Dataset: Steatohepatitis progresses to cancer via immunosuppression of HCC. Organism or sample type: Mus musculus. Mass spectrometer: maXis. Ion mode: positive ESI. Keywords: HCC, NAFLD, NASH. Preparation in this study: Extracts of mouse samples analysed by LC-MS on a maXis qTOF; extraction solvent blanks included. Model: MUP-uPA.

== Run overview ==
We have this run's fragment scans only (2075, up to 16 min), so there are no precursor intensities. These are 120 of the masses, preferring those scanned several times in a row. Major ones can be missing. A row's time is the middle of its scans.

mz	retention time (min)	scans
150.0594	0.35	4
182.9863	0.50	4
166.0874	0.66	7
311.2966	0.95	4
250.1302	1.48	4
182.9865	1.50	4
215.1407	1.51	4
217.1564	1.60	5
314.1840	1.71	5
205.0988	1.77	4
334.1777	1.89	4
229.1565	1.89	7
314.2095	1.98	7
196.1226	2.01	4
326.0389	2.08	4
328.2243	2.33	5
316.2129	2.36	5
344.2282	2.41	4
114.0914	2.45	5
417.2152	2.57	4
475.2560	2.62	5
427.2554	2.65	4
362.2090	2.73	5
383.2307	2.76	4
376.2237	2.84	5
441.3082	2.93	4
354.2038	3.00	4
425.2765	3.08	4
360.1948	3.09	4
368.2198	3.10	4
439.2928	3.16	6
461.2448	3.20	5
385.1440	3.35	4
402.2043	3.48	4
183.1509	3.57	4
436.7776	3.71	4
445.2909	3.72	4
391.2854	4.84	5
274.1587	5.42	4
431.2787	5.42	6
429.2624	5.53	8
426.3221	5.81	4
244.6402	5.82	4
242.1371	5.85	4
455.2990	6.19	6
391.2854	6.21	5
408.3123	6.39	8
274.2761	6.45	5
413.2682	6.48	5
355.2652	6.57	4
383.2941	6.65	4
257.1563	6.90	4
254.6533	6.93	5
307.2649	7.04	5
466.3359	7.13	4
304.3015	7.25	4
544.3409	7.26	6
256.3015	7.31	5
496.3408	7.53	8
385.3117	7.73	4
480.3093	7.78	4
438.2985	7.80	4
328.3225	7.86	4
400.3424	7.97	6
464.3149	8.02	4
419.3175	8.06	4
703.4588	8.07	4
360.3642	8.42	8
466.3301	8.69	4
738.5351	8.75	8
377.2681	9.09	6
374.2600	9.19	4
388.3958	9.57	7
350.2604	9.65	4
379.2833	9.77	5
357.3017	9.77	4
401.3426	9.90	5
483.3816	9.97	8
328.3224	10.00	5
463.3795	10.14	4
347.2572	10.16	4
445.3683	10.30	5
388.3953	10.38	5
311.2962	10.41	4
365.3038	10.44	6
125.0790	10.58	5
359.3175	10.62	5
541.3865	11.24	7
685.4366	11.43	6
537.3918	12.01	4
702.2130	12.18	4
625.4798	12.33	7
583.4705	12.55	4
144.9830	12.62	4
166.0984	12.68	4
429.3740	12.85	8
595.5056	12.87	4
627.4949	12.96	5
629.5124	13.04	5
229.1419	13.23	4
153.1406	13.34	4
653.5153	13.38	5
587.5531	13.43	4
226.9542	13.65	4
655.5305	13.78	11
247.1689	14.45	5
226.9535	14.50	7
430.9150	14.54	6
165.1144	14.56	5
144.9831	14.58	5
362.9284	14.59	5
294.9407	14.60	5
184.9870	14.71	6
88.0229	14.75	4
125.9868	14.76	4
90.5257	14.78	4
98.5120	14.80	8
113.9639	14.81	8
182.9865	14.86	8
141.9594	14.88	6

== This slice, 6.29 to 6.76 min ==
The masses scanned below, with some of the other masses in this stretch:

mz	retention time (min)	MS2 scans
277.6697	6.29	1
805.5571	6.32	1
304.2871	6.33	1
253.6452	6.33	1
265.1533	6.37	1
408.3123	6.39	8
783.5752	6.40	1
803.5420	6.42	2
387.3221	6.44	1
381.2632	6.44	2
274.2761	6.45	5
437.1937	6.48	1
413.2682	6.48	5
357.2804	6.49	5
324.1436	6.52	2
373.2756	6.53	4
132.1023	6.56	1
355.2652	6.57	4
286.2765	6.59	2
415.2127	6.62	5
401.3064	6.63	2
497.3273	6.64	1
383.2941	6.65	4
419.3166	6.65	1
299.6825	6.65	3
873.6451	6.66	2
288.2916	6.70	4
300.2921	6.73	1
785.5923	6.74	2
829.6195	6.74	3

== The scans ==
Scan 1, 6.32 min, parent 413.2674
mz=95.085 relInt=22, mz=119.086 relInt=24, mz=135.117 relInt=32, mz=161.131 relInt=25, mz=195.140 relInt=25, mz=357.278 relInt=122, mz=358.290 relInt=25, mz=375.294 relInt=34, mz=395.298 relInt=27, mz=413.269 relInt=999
C24H38NaO4+; most likely C24H38O4 as [M+Na]+. No structure assigned. A better scan would help confirm this.
Possible structures for C24H38O4 [M+Na]+ (probability): 34% Apocholic acid, CC(CCC(=O)O)C1CCC2=C3CCC4CC(O)CCC4(C)C3CC(O)C21C | 66% none of these

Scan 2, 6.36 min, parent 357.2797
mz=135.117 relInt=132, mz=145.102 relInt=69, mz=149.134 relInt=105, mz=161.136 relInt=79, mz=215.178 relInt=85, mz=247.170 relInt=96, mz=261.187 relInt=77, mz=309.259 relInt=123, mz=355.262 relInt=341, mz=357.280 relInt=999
Ion formula C24H37O2+; adduct and structure open.

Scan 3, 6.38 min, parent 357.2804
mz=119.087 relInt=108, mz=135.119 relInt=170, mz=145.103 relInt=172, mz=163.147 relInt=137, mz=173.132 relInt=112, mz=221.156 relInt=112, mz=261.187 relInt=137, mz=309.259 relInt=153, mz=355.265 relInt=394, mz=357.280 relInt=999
Ion formula probably C24H37O2+.

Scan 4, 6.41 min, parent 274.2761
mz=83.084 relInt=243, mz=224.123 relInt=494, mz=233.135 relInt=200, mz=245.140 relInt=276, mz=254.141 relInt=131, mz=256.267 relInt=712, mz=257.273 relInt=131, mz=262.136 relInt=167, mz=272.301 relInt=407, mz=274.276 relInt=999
Ion formula C16H36NO2+; adduct and structure open. A better scan would help confirm this. Much of the strong signal is not assigned to this ion.

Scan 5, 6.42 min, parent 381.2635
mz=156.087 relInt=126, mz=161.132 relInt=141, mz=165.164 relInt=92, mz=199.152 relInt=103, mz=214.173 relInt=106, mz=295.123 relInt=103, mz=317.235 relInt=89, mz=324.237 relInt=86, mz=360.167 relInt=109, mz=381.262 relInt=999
Ion formula probably C22H37O5+. A better scan would help confirm this.

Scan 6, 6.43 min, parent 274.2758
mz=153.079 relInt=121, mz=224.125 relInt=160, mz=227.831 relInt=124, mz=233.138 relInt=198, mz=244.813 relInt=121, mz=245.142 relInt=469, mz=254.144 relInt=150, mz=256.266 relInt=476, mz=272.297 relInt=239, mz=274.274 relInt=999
Ion formula C16H36NO2+; adduct and structure open. A better scan would help confirm this. Much of the strong signal is not assigned to this ion.

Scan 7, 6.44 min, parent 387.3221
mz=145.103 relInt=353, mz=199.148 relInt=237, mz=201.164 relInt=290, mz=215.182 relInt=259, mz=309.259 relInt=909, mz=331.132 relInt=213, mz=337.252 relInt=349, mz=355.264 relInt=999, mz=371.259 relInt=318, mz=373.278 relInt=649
Ion formula probably C21H43N2O4+. Much of the strong signal is not assigned to this ion.

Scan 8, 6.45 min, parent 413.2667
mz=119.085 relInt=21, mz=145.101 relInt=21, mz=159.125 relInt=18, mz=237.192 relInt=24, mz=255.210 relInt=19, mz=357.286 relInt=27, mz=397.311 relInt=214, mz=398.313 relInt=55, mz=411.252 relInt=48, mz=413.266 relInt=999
Ion formula probably C24H38NaO4+.

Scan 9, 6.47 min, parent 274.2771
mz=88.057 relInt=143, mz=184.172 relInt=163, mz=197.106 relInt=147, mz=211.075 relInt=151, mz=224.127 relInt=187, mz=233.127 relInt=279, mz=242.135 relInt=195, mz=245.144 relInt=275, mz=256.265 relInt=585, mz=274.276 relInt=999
Ion formula probably C16H36NO2+. A better scan would help confirm this. Much of the strong signal is not assigned to this ion.

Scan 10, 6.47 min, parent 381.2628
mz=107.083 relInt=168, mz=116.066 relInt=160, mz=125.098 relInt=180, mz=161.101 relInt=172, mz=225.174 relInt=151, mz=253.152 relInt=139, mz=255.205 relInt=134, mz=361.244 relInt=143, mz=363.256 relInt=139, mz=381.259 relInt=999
Ion formula probably C22H37O5+. A better scan would help confirm this. Much of the strong signal is not assigned to this ion.

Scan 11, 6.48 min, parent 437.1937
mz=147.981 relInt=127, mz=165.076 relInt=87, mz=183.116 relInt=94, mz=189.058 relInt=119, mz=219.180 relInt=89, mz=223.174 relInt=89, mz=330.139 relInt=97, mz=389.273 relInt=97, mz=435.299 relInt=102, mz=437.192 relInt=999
Ion formula probably C24H30NaO6+. A better scan would help confirm this.

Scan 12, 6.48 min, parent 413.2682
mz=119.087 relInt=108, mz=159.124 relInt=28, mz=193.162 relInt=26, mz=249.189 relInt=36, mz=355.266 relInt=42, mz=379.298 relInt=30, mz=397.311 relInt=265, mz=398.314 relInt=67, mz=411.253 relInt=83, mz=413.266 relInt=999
Ion formula probably C24H38NaO4+. A better scan would help confirm this.

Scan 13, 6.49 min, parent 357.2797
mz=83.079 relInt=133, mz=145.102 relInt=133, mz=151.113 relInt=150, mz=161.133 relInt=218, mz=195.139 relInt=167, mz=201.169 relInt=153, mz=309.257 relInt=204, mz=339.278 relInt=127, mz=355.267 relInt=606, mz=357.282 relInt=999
Ion formula probably C24H37O2+. A better scan would help confirm this.

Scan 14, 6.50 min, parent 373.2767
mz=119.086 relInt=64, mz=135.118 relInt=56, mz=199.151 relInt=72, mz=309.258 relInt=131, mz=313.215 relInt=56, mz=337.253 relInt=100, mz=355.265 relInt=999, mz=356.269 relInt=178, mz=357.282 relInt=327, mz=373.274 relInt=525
Ion formula probably C24H37O3+. May be an in-source fragment.

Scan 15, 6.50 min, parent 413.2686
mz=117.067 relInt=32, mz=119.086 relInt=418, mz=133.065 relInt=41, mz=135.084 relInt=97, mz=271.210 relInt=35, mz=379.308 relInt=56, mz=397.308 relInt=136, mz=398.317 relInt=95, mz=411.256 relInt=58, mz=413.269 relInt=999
Ion formula probably C24H38NaO4+. A better scan would help confirm this.

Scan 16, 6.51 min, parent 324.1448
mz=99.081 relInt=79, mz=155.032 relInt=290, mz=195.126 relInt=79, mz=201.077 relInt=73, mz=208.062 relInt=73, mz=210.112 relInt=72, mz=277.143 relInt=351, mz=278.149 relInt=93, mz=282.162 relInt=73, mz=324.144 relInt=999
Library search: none. No formula scored well.

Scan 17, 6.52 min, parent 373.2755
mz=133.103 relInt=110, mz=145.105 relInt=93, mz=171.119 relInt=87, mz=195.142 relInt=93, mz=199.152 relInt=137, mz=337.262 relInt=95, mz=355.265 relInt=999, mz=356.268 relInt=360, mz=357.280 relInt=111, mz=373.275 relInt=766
Ion formula probably C24H37O3+.

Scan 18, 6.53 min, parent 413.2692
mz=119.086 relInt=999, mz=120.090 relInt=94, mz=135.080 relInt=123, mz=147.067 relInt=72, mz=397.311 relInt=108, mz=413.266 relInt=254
[M+Na]+ of C24H38O4; a weak lead is 7alpha-hydroxy-3-oxo-5beta-cholan-24-oate, CC(CCC(=O)O)C1CCC2C3C(O)CC4CC(=O)CCC4(C)C3CCC12C or something close to it.
Possible structures for C24H38O4 [M+Na]+ (probability): 25% 7alpha-hydroxy-3-oxo-5beta-cholan-24-oate, CC(CCC(=O)O)C1CCC2C3C(O)CC4CC(=O)CCC4(C)C3CCC12C | 17% CC(CCC(=O)O)C1CCC2C3CC(=O)C4CC(O)CCC4(C)C3CCC12C | 13% Apocholic acid, CC(CCC(=O)O)C1CCC2=C3CCC4CC(O)CCC4(C)C3CC(O)C21C | 7% 3beta-Hydroxy-11-oxo-5beta-cholan-24-oic Acid, CC(CCC(=O)O)C1CCC2C3CCC4CC(O)CCC4(C)C3C(=O)CC12C | 38% none of these

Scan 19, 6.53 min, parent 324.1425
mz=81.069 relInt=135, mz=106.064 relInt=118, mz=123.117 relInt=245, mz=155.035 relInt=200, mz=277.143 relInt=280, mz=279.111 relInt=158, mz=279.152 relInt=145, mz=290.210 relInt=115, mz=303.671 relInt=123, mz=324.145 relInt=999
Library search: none. Tentative formulas, best first: C16H22NO6+ 0.23.

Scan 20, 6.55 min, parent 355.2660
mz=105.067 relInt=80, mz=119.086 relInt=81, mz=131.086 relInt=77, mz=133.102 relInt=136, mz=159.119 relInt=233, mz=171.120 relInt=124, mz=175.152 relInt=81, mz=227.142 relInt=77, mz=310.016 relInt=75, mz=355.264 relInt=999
Ion formula C24H35O2+; adduct and structure open. A better scan would help confirm this.

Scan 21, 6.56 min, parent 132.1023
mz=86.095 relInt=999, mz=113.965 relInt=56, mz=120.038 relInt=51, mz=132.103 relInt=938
[M+H]+ of C6H13NO2; a weak lead is Leucine, CC(C)CC(N)C(=O)O or something close to it.

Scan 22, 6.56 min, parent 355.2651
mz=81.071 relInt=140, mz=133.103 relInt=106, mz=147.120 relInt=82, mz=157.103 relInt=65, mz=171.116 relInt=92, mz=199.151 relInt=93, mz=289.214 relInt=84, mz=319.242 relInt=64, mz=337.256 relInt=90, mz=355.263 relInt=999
Ion formula C24H35O2+; adduct and structure open. A better scan would help confirm this.

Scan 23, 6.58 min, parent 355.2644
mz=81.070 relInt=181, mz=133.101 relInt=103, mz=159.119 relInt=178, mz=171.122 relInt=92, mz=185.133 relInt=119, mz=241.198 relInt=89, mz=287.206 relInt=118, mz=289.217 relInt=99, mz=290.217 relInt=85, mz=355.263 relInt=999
Ion formula probably C24H35O2+.

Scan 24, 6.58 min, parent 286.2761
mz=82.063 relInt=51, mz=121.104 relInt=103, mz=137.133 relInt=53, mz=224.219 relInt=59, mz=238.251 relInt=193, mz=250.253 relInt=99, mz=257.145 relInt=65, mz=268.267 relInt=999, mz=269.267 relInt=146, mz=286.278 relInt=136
Ion formula C17H36NO2+; adduct and structure open. A better scan would help confirm this.

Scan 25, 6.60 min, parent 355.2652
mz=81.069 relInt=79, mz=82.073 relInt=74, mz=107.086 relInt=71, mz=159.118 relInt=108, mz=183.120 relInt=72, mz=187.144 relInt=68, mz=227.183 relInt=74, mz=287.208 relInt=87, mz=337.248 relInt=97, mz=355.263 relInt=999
Ion formula probably C24H35O2+. A better scan would help confirm this.

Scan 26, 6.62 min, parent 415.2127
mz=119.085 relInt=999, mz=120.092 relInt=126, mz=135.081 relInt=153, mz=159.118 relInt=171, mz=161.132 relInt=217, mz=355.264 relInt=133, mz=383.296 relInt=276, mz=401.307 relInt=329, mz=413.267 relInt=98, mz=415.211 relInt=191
C24H31O6+; most likely C24H30O6 as [M+H]+. No structure assigned.
Possible structures for C24H30O6 [M+H]+ (probability): 32% Austinoneol, C=C1C2(C)CC3=C(C)C4(C=CC(=O)OC4(C)C)CCC3(C)C1(C(=O)OC)C(=O)C2O | 68% none of these

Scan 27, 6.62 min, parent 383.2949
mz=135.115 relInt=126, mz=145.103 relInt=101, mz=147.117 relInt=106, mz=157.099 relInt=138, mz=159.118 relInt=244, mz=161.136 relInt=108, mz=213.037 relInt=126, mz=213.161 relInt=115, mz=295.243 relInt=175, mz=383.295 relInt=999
Ion formula probably C26H39O2+.

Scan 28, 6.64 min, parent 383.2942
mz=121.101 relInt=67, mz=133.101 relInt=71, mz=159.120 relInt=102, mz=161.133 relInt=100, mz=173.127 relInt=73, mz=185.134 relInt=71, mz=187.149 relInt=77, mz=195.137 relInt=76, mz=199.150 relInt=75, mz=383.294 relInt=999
Ion formula probably C26H39O2+.

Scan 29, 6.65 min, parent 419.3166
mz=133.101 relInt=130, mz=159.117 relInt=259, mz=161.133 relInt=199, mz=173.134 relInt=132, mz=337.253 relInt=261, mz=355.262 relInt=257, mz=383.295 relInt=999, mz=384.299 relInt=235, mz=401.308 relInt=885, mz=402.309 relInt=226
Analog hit: Muricholic acid | CC(CCC(=O)O)C1CCC2C3C(O)C(O)C4CC(O)CCC4(C)C3CCC12C | [M+H-H2O]+ | delta +28.0313 | +C2H4. That gives C26H43O4+. The scaffold is a hypothesis.

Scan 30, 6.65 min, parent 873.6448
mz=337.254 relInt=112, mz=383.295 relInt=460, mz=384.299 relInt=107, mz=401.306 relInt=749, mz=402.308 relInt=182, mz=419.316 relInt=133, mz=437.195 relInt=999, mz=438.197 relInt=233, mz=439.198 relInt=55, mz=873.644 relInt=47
Ion formula C52H89O10+; adduct and structure open.

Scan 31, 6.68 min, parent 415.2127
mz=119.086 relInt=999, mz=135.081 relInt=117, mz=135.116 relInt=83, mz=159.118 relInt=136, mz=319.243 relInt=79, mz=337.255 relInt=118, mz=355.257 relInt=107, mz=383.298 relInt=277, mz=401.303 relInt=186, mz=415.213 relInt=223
Ion formula probably C24H31O6+.
Possible structures for C24H30O6 [M+H]+ (probability): 10% Austinoneol, C=C1C2(C)CC3=C(C)C4(C=CC(=O)OC4(C)C)CCC3(C)C1(C(=O)OC)C(=O)C2O | 90% none of these

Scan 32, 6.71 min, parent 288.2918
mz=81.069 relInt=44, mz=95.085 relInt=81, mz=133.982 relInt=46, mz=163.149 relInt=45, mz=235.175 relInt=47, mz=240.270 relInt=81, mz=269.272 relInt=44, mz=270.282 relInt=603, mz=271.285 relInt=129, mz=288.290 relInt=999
Ion formula C17H38NO2+; adduct and structure open. A better scan would help confirm this.

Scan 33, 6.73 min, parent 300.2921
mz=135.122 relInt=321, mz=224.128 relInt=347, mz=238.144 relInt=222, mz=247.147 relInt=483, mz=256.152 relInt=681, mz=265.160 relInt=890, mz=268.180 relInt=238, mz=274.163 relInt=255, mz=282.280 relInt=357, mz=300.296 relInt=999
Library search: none. No formula scored well. Losses from the precursor: H2O to 282.280.

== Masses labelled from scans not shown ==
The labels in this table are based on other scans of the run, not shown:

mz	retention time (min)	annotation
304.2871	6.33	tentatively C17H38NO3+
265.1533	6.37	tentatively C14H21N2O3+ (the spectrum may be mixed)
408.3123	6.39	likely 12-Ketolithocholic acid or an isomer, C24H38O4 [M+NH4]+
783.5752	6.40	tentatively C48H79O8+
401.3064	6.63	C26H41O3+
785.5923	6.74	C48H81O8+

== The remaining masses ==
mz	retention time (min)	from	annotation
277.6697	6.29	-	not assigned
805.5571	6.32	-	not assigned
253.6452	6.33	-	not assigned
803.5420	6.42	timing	probably [2M+Na]+ of the molecule that gives 408.3123 (likely 12-Ketolithocholic acid or an isomer)
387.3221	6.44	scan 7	tentatively C21H43N2O4+ (the spectrum may be mixed)
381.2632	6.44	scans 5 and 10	tentatively C22H37O5+
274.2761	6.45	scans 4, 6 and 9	probably C16H36NO2+ (the spectrum may be mixed)
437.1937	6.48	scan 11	tentatively C24H30NaO6+
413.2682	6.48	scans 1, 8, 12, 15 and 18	tentatively 7alpha-hydroxy-3-oxo-5beta-cholan-24-oate or an isomer, C24H38O4 [M+Na]+
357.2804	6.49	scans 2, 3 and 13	C24H37O2+
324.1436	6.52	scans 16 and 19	not assigned
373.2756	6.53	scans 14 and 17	tentatively C24H37O3+
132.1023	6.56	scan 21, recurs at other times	tentatively Leucine or an isomer, C6H13NO2 [M+H]+ (perhaps background, or a peak's tail)
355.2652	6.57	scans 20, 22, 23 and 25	probably C24H35O2+
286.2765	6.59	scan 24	probably C17H36NO2+
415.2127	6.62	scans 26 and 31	probably C24H30O6 [M+H]+
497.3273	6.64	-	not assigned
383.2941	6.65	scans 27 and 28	tentatively C26H39O2+
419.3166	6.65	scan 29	C26H43O4+
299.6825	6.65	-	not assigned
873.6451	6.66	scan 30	C52H89O10+
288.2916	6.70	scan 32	probably C17H38NO2+
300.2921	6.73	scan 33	not assigned
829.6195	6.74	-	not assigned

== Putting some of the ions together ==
- At 6.39 min, 2 masses probably come from one molecule, likely 12-Ketolithocholic acid or an isomer (C24H38O4): 408.3123 [M+NH4]+ and 803.5420 [2M+Na]+.